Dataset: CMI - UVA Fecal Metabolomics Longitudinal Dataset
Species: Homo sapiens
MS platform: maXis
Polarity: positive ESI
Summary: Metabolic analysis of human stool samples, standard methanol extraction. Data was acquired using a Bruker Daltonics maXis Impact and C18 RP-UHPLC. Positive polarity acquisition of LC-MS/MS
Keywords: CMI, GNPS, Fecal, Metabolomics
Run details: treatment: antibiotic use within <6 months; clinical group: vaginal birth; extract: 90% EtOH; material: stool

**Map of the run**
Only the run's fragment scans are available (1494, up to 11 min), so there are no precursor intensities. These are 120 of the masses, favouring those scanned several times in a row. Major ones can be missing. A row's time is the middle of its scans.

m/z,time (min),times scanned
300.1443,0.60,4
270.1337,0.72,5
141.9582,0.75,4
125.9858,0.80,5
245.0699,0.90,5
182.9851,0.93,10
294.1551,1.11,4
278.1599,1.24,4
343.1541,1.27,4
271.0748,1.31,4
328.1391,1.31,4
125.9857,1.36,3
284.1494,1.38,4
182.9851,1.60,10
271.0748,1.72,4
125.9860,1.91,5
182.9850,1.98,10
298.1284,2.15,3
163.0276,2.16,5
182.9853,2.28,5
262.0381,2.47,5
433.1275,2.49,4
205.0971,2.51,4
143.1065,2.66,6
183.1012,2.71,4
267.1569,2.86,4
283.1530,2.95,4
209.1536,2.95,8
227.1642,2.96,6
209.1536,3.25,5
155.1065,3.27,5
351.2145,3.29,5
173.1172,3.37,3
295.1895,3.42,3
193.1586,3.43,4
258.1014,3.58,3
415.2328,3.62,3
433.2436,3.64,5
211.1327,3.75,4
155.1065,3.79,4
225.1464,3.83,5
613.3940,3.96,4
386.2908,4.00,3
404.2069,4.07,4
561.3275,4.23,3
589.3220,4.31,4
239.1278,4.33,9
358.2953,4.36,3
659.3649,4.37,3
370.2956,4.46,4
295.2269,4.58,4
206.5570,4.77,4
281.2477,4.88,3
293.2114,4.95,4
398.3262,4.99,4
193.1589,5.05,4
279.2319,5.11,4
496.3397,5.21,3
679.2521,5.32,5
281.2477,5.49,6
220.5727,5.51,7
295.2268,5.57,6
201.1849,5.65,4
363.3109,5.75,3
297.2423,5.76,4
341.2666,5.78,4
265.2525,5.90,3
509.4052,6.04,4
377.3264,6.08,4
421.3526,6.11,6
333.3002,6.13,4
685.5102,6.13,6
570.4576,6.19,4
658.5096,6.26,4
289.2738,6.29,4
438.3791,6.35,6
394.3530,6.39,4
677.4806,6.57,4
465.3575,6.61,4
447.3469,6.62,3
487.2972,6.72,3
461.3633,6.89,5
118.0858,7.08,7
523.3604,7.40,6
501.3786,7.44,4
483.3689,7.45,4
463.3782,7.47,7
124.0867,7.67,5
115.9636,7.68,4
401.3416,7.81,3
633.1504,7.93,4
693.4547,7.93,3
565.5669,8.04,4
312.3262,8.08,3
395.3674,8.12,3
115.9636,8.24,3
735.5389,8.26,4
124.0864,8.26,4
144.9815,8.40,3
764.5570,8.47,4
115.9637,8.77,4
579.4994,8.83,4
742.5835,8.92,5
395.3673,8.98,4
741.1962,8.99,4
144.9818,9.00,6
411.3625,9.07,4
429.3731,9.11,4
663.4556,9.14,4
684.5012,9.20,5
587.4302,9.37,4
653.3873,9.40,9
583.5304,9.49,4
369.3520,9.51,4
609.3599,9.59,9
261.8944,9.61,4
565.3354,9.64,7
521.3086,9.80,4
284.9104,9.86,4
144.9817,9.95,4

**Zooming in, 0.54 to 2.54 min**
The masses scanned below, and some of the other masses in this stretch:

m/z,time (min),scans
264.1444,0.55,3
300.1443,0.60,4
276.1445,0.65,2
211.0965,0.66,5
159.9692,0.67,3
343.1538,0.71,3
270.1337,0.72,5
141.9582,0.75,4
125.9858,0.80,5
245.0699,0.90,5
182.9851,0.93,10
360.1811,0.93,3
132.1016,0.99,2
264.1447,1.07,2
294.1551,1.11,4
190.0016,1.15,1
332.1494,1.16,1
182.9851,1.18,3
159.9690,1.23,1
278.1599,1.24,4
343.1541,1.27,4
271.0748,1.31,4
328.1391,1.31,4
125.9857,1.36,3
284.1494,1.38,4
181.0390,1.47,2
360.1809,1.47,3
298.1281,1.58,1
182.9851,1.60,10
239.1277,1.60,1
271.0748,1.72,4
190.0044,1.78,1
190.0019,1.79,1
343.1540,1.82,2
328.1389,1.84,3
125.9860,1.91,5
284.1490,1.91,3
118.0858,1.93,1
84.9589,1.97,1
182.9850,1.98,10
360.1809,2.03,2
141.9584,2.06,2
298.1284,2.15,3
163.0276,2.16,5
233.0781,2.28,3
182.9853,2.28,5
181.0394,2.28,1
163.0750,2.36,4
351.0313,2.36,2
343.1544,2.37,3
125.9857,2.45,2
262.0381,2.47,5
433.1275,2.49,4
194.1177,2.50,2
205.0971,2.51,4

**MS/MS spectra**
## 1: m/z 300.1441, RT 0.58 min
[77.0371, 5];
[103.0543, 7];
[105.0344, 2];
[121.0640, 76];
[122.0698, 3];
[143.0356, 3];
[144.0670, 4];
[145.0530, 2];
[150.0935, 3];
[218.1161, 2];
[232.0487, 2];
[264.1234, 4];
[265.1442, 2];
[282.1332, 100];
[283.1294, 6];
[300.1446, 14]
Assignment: Likely formula C14H21NO6 ([M+H]+, ion C14H22NO6+). (p = 0.95).
Chance of each structure for C14H21NO6 [M+H]+: Oc1ccc(CCNCC2(O)OCC(O)C(O)C2O)cc1 (in silico): 0.06; OCC1OC(O)(CNCCc2ccc(O)cc2)C(O)C1O (in silico): 0.05; none of these: 0.89
Assigned peaks: 103.0543 = C8H7+; 121.0640 = C8H9O+; 282.1332 = C14H20NO5+; 300.1446 = C14H22NO6+ (precursor)

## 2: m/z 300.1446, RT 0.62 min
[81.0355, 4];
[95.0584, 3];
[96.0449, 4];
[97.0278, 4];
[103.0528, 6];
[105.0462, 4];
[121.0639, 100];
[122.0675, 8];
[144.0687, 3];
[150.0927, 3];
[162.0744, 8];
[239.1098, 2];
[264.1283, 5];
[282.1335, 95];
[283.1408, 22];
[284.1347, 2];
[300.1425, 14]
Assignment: Likely formula C14H21NO6 ([M+H]+, ion C14H22NO6+). (p = 0.98).
Chance of each structure for C14H21NO6 [M+H]+: Oc1ccc(CCNCC2(O)OCC(O)C(O)C2O)cc1 (in silico): 0.06; OCC1OC(O)(CNCCc2ccc(O)cc2)C(O)C1O (in silico): 0.05; none of these: 0.89
Assigned peaks: 96.0449 = C5H6NO+; 121.0639 = C8H9O+; 282.1335 = C14H20NO5+; 283.1408 = C14H21NO5+•; 300.1425 = C14H22NO6+ (precursor)

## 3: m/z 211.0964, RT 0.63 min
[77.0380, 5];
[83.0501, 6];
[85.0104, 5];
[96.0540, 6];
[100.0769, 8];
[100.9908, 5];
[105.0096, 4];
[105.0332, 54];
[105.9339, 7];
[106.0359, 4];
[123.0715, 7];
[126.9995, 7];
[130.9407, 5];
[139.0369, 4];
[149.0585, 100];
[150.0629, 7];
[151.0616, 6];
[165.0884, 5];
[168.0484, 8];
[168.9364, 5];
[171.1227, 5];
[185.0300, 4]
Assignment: Likely formula C11H14O4 ([M+H]+, ion C11H15O4+). (p = 0.98). Likely class: Benzene and substituted derivatives.
Chance of each structure for C11H14O4 [M+H]+: 2-(2-Hydroxyethoxy)ethyl benzoate, O=C(OCCOCCO)c1ccccc1: 0.43; 2-(methoxymethoxy)ethyl benzoate, COCOCCOC(=O)c1ccccc1: 0.15; none of these: 0.42
Assigned peaks: 77.0380 = C6H5+; 105.0332 = C7H5O+; 149.0585 = C9H9O2+

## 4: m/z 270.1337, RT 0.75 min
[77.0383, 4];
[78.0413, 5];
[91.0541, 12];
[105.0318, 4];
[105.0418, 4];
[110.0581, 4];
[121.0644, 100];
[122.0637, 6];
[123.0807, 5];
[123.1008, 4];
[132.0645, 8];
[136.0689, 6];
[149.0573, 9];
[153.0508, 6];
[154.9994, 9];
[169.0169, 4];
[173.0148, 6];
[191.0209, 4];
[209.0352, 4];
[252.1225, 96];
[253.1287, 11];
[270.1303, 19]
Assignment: Likely formula C13H19NO5 ([M+H]+, ion C13H20NO5+). (p = 0.91).
Assigned peaks: 77.0383 = C6H5+; 91.0541 = C7H7+; 121.0644 = C8H9O+; 123.0807 = C8H11O+; 132.0645 = C5H10NO3+; 252.1225 = C13H18NO4+; 270.1303 = C13H20NO5+ (precursor)

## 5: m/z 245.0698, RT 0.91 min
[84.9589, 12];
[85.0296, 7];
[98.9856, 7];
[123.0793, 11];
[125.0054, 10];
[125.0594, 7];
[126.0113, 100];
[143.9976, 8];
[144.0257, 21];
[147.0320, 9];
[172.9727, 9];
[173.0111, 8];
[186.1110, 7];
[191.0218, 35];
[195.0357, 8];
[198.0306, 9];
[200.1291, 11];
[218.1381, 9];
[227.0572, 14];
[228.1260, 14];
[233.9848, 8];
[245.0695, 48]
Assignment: Best ion formula, uncertain: C8H13N4O3S+. A better scan would help confirm this. (p = 0.56).
Chance of each structure for C8H12N4O3S [M+H]+: CON=C(C(=O)NCCO)c1csc(N)n1: 0.29; none of these: 0.71
Assigned peaks: 125.0054 = C6H5OS+; 126.0113 = C4H4N3S+; 245.0695 = C8H13N4O3S+ (precursor)

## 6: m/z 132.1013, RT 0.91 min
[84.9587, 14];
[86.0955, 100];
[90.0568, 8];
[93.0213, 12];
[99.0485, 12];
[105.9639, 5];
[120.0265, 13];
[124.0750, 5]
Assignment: Tentatively Leucine, CC(C)CC(N)C(=O)O or a related isomer (C6H13NO2, [M+H]+). A better scan would help confirm this. (p = 0.50).
Assigned peaks: 86.0955 = C5H12N+

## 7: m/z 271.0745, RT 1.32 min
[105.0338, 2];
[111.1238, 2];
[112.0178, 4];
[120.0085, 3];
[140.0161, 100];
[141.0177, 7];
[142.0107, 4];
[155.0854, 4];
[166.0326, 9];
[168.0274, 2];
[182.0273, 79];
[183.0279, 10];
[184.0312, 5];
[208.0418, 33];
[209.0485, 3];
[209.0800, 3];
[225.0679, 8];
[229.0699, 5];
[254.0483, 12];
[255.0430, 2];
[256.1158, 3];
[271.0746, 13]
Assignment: [M+H]+ of C11H14N2O4S, probably 3-(Cystein-S-yl)paracetamol, CC(=O)Nc1ccc(O)c(SCC(N)C(=O)O)c1. (p = 0.75).
Chance of each structure for C11H14N2O4S [M+H]+: 3-(Cystein-S-yl)paracetamol, CC(=O)Nc1ccc(O)c(SCC(N)C(=O)O)c1: 0.75; none of these: 0.25
Assigned peaks: 140.0161 = C6H6NOS+; 166.0326 = C8H8NOS+; 182.0273 = C8H8NO2S+; 208.0418 = C10H10NO2S+; 225.0679 = C10H13N2O2S+; 254.0483 = C11H12NO4S+; 271.0746 = C11H15N2O4S+ (precursor)

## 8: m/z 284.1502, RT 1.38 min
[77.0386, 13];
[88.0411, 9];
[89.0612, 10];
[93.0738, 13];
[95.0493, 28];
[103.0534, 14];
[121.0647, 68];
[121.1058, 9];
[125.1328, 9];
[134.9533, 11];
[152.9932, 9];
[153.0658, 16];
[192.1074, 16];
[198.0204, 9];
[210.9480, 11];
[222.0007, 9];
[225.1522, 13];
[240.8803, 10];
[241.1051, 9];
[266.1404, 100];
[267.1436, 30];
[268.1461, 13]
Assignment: Best ion formula, uncertain: C14H22NO5+. A better scan would help confirm this.

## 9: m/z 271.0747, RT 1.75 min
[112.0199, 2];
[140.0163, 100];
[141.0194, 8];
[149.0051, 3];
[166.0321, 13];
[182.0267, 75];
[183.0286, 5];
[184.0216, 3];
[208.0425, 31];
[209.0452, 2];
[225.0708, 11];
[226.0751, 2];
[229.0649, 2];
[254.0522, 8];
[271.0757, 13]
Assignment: [M+H]+ of C11H14N2O4S, probably 3-(Cystein-S-yl)paracetamol, CC(=O)Nc1ccc(O)c(SCC(N)C(=O)O)c1. (p = 0.74). Likely class: Carboxylic acids and derivatives.
Chance of each structure for C11H14N2O4S [M+H]+: 3-(Cystein-S-yl)paracetamol, CC(=O)Nc1ccc(O)c(SCC(N)C(=O)O)c1: 0.74; CC(=O)Nc1ccc(O)cc1SCC(N)C(=O)O: 0.04; none of these: 0.22
Assigned peaks: 140.0163 = C6H6NOS+; 166.0321 = C8H8NOS+; 182.0267 = C8H8NO2S+; 208.0425 = C10H10NO2S+; 271.0757 = C11H15N2O4S+ (precursor)

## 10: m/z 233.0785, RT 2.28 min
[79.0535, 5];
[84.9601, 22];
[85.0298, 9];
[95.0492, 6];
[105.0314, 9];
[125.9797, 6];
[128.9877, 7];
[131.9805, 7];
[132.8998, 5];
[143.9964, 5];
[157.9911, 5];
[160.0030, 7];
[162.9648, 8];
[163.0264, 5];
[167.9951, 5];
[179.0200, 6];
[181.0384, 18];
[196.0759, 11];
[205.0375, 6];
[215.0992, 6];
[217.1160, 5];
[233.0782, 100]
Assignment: The ion is C11H14NaO4+. Another ion of the same compound would help confirm this.

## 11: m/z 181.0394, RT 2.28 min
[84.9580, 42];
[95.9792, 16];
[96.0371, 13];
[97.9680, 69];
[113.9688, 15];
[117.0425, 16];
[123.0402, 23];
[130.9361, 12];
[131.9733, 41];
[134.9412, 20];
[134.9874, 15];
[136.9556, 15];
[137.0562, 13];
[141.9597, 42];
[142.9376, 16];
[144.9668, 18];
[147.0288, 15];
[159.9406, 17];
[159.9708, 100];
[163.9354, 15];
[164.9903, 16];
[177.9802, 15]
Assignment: Reads as inorganic or metal-containing ion. (p = 0.65)

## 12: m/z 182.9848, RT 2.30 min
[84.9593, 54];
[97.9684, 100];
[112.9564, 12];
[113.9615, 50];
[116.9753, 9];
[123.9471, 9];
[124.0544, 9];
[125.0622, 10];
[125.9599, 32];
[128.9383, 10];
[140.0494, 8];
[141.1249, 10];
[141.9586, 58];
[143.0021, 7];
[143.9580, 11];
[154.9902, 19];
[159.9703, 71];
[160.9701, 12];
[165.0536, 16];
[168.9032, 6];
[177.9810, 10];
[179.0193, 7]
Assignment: Reads as inorganic or metal-containing ion. (p = 0.80)

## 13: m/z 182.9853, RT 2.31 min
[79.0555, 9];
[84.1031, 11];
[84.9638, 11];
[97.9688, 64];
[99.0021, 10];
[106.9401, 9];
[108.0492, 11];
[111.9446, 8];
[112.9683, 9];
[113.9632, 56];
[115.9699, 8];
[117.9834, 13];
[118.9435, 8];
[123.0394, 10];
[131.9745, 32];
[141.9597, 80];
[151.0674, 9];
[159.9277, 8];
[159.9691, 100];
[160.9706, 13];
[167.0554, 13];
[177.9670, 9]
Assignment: Reads as inorganic or metal-containing ion. (p = 0.80)

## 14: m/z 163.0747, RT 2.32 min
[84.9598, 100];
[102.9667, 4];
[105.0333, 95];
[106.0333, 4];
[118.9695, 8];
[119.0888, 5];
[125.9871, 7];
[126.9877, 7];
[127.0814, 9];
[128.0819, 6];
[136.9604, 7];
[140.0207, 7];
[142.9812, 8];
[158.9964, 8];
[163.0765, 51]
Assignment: The ion is C10H11O2+.

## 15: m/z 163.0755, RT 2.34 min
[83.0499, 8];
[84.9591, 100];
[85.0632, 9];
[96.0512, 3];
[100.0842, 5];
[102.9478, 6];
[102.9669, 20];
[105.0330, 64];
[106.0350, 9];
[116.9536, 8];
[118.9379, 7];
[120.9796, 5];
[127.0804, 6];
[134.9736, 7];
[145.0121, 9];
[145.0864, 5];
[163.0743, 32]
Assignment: The ion is C10H11O2+. Much of the strong signal is not assigned to this ion.

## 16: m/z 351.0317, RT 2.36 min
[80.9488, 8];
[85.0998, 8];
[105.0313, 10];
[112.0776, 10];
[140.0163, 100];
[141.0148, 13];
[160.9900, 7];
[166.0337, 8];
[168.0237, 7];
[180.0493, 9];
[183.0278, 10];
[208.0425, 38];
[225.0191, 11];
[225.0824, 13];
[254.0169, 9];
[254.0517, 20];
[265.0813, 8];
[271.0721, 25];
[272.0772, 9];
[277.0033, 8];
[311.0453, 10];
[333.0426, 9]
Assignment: Best ion formula, uncertain: C11H15N2O7S2+. (p = 0.59).
Chance of each structure for C11H14N2O7S2 [M+H]+: CC(=O)Nc1ccc(OS(=O)(=O)O)c(SCC(N)C(=O)O)c1 (in silico): 0.11; none of these: 0.89
Assigned peaks: 140.0163 = C6H6NOS+; 160.9900 = C5H5O4S+; 166.0337 = C4H8NO6+; 180.0493 = C5H10NO6+; 183.0278 = C8H7O5+; 208.0425 = C10H10NO2S+

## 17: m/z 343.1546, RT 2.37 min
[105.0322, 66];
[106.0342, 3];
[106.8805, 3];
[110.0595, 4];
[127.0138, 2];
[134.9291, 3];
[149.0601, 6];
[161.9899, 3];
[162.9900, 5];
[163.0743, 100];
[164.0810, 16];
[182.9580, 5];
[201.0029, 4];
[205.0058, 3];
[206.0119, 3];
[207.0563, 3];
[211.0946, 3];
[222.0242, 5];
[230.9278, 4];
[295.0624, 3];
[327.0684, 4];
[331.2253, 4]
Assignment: Tentatively Di(propylene glycol) dibenzoate, CC(COCC(C)OC(=O)c1ccccc1)OC(=O)c1ccccc1 or a related isomer (C20H22O5, [M+H]+). A better scan would help confirm this. (p = 0.57).
Chance of each structure for C20H22O5 [M+H]+: Di(propylene glycol) dibenzoate, CC(COCC(C)OC(=O)c1ccccc1)OC(=O)c1ccccc1: 0.36; 2-(2-benzoyloxypropoxy)propyl benzoate, CC(COC(=O)c1ccccc1)OCC(C)OC(=O)c1ccccc1: 0.09; 3-(2-benzoyloxypropoxy)propyl benzoate, CC(COCCCOC(=O)c1ccccc1)OC(=O)c1ccccc1: 0.09; 3-(3-benzoyloxypropoxy)propyl benzoate, O=C(OCCCOCCCOC(=O)c1ccccc1)c1ccccc1: 0.08; none of these: 0.38
Assigned peaks: 149.0601 = C9H9O2+; 163.0743 = C10H11O2+

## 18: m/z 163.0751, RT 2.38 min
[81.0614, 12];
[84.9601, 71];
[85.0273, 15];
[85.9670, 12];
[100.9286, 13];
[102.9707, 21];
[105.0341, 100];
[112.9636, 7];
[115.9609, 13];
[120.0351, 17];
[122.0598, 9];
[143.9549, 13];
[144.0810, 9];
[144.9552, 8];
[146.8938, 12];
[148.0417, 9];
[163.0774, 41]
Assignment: Likely formula C10H10O2 ([M+H]+, ion C10H11O2+). Much of the strong signal is not assigned to this ion.

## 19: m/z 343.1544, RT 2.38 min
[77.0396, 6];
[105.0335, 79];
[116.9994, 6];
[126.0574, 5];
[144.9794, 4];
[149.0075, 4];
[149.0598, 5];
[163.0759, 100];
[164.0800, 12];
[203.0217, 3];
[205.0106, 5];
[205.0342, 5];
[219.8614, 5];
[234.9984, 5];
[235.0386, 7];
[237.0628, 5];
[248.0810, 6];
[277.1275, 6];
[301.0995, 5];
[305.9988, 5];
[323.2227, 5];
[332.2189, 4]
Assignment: Tentatively Di(propylene glycol) dibenzoate, CC(COCC(C)OC(=O)c1ccccc1)OC(=O)c1ccccc1 or a related isomer (C20H22O5, [M+H]+). A better scan would help confirm this. (p = 0.69).
Chance of each structure for C20H22O5 [M+H]+: Di(propylene glycol) dibenzoate, CC(COCC(C)OC(=O)c1ccccc1)OC(=O)c1ccccc1: 0.37; 2-(2-benzoyloxypropoxy)propyl benzoate, CC(COC(=O)c1ccccc1)OCC(C)OC(=O)c1ccccc1: 0.23; 3-(3-benzoyloxypropoxy)propyl benzoate, O=C(OCCCOCCCOC(=O)c1ccccc1)c1ccccc1: 0.10; none of these: 0.30
Assigned peaks: 105.0335 = C7H5O+; 149.0598 = C9H9O2+; 163.0759 = C10H11O2+

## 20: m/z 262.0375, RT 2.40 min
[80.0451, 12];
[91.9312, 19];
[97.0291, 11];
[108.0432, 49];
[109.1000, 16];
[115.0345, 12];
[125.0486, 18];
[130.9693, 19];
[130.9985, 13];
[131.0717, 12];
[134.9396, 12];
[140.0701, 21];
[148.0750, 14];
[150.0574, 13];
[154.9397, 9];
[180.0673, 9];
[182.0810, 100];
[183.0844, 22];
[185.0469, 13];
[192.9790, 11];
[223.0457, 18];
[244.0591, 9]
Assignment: Likely formula C9H11NO6S ([M+H]+, ion C9H12NO6S+).

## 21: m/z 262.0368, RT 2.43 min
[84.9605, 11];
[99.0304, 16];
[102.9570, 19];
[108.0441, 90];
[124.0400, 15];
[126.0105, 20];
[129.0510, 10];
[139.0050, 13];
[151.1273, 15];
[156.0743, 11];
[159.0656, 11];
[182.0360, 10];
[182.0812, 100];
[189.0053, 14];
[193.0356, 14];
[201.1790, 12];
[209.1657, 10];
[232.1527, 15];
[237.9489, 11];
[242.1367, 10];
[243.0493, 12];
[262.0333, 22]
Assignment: Likely formula C9H11NO6S ([M+H]+, ion C9H12NO6S+). A better scan would help confirm this. (p = 0.82).
Chance of each structure for C9H11NO6S [M+H]+: 2-methoxyacetaminophen sulfate, COc1cc(OS(=O)(=O)O)ccc1NC(C)=O: 0.31; (4-acetamido-2-methoxyphenyl) hydrogen sulfate, COc1cc(NC(C)=O)ccc1OS(=O)(=O)O: 0.12; none of these: 0.57
Assigned peaks: 108.0441 = C6H6NO+; 124.0400 = C6H6NO2+; 139.0050 = C3H7O4S+; 159.0656 = C7H11O4+; 182.0812 = C9H12NO3+; 193.0356 = C9H7NO4+•

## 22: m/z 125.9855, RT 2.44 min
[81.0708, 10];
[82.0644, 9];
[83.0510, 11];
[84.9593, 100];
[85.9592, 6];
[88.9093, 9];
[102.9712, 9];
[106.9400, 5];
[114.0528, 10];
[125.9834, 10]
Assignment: Reads as inorganic or metal-containing ion. A better scan would help confirm this. (p = 0.74)

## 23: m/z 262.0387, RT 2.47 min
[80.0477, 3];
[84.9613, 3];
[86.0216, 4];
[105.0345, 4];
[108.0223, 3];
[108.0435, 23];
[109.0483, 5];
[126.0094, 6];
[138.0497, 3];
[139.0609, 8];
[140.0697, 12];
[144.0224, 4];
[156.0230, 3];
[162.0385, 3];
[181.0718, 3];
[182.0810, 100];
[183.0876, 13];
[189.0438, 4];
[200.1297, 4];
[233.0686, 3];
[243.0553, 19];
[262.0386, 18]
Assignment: Best ion formula, uncertain: C9H12NO6S+. (p = 0.64).
Chance of each structure for C9H11NO6S [M+H]+: 2-methoxyacetaminophen sulfate, COc1cc(OS(=O)(=O)O)ccc1NC(C)=O: 0.14; (4-acetamido-2-methoxyphenyl) hydrogen sulfate, COc1cc(NC(C)=O)ccc1OS(=O)(=O)O: 0.09; none of these: 0.77
Assigned peaks: 108.0435 = C6H6NO+; 140.0697 = C7H10NO2+; 182.0810 = C9H12NO3+; 262.0386 = C9H12NO6S+ (precursor)

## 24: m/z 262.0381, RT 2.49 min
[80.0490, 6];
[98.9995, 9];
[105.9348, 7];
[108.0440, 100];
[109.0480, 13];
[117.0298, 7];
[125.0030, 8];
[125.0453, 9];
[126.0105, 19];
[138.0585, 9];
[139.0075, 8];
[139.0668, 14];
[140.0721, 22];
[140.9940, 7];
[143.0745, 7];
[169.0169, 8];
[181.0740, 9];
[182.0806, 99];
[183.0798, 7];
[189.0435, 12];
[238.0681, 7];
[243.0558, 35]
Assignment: Likely formula C9H11NO6S ([M+H]+, ion C9H12NO6S+). (p = 0.96). Likely class: Organic sulfuric acids and derivatives.
Chance of each structure for C9H11NO6S [M+H]+: 2-methoxyacetaminophen sulfate, COc1cc(OS(=O)(=O)O)ccc1NC(C)=O: 0.38; (4-acetamido-2-methoxyphenyl) hydrogen sulfate, COc1cc(NC(C)=O)ccc1OS(=O)(=O)O: 0.15; none of these: 0.47
Assigned peaks: 80.0490 = C5H6N+; 108.0440 = C6H6NO+; 169.0169 = C4H9O5S+; 182.0806 = C9H12NO3+

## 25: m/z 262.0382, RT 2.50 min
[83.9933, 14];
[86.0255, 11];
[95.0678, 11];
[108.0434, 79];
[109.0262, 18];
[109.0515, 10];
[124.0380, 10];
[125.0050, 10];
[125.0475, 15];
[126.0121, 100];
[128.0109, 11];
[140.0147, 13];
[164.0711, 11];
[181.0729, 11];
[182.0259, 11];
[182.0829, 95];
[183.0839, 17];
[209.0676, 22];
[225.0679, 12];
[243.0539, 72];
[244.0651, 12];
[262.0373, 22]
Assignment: The ion is C9H12NO6S+. A better scan would help confirm this.

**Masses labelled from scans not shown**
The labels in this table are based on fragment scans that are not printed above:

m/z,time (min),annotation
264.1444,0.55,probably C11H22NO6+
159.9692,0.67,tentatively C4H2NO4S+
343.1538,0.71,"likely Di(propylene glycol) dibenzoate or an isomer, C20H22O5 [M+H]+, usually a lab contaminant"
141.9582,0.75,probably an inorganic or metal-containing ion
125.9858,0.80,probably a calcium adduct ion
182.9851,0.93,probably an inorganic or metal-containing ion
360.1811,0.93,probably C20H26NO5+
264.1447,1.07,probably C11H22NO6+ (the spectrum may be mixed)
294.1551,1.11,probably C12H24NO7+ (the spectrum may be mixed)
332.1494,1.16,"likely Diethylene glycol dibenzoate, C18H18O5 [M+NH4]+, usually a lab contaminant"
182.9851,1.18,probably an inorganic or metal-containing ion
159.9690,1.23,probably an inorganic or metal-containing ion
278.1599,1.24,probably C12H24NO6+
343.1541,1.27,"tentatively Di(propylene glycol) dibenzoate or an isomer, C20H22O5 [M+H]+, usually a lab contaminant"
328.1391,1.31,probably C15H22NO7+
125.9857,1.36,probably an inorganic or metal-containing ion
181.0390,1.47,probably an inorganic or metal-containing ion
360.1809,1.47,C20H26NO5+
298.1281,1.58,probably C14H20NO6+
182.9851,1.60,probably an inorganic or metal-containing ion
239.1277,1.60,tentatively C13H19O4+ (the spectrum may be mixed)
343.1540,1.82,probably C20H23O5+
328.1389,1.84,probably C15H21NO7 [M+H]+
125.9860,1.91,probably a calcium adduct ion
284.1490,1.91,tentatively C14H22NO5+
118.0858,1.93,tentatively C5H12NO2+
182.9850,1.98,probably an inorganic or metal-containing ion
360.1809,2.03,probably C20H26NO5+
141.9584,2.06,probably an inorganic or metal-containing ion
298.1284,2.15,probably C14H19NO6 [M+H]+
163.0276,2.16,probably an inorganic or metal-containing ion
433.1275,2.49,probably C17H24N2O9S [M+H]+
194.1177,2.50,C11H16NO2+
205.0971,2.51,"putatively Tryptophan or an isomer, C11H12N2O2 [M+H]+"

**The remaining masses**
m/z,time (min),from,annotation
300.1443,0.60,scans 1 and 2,probably C14H21NO6 [M+H]+
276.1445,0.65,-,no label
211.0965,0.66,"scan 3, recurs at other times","probably C11H14O4 [M+H]+ (perhaps background, or a peak's tail)"
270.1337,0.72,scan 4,probably C13H19NO5 [M+H]+
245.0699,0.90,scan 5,tentatively C8H13N4O3S+
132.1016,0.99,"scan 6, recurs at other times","tentatively Leucine or an isomer, C6H13NO2 [M+H]+ (perhaps background, or a peak's tail)"
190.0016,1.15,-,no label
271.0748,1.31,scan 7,"likely 3-(Cystein-S-yl)paracetamol, C11H14N2O4S [M+H]+"
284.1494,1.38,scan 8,tentatively C14H22NO5+
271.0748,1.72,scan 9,"likely 3-(Cystein-S-yl)paracetamol, C11H14N2O4S [M+H]+"
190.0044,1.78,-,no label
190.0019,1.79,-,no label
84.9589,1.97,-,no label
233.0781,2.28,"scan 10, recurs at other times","probably C11H14NaO4+ (perhaps background, or a peak's tail)"
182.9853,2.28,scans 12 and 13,probably an inorganic or metal-containing ion
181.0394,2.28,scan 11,probably an inorganic or metal-containing ion
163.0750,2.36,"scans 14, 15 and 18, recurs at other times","probably C10H10O2 [M+H]+ (the spectrum may be mixed) (perhaps background, or a peak's tail)"
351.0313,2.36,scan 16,tentatively C11H15N2O7S2+
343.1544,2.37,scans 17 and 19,"tentatively Di(propylene glycol) dibenzoate or an isomer, C20H22O5 [M+H]+, usually a lab contaminant"
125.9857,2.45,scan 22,probably an inorganic or metal-containing ion
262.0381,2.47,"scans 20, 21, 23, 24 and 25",probably C9H11NO6S [M+H]+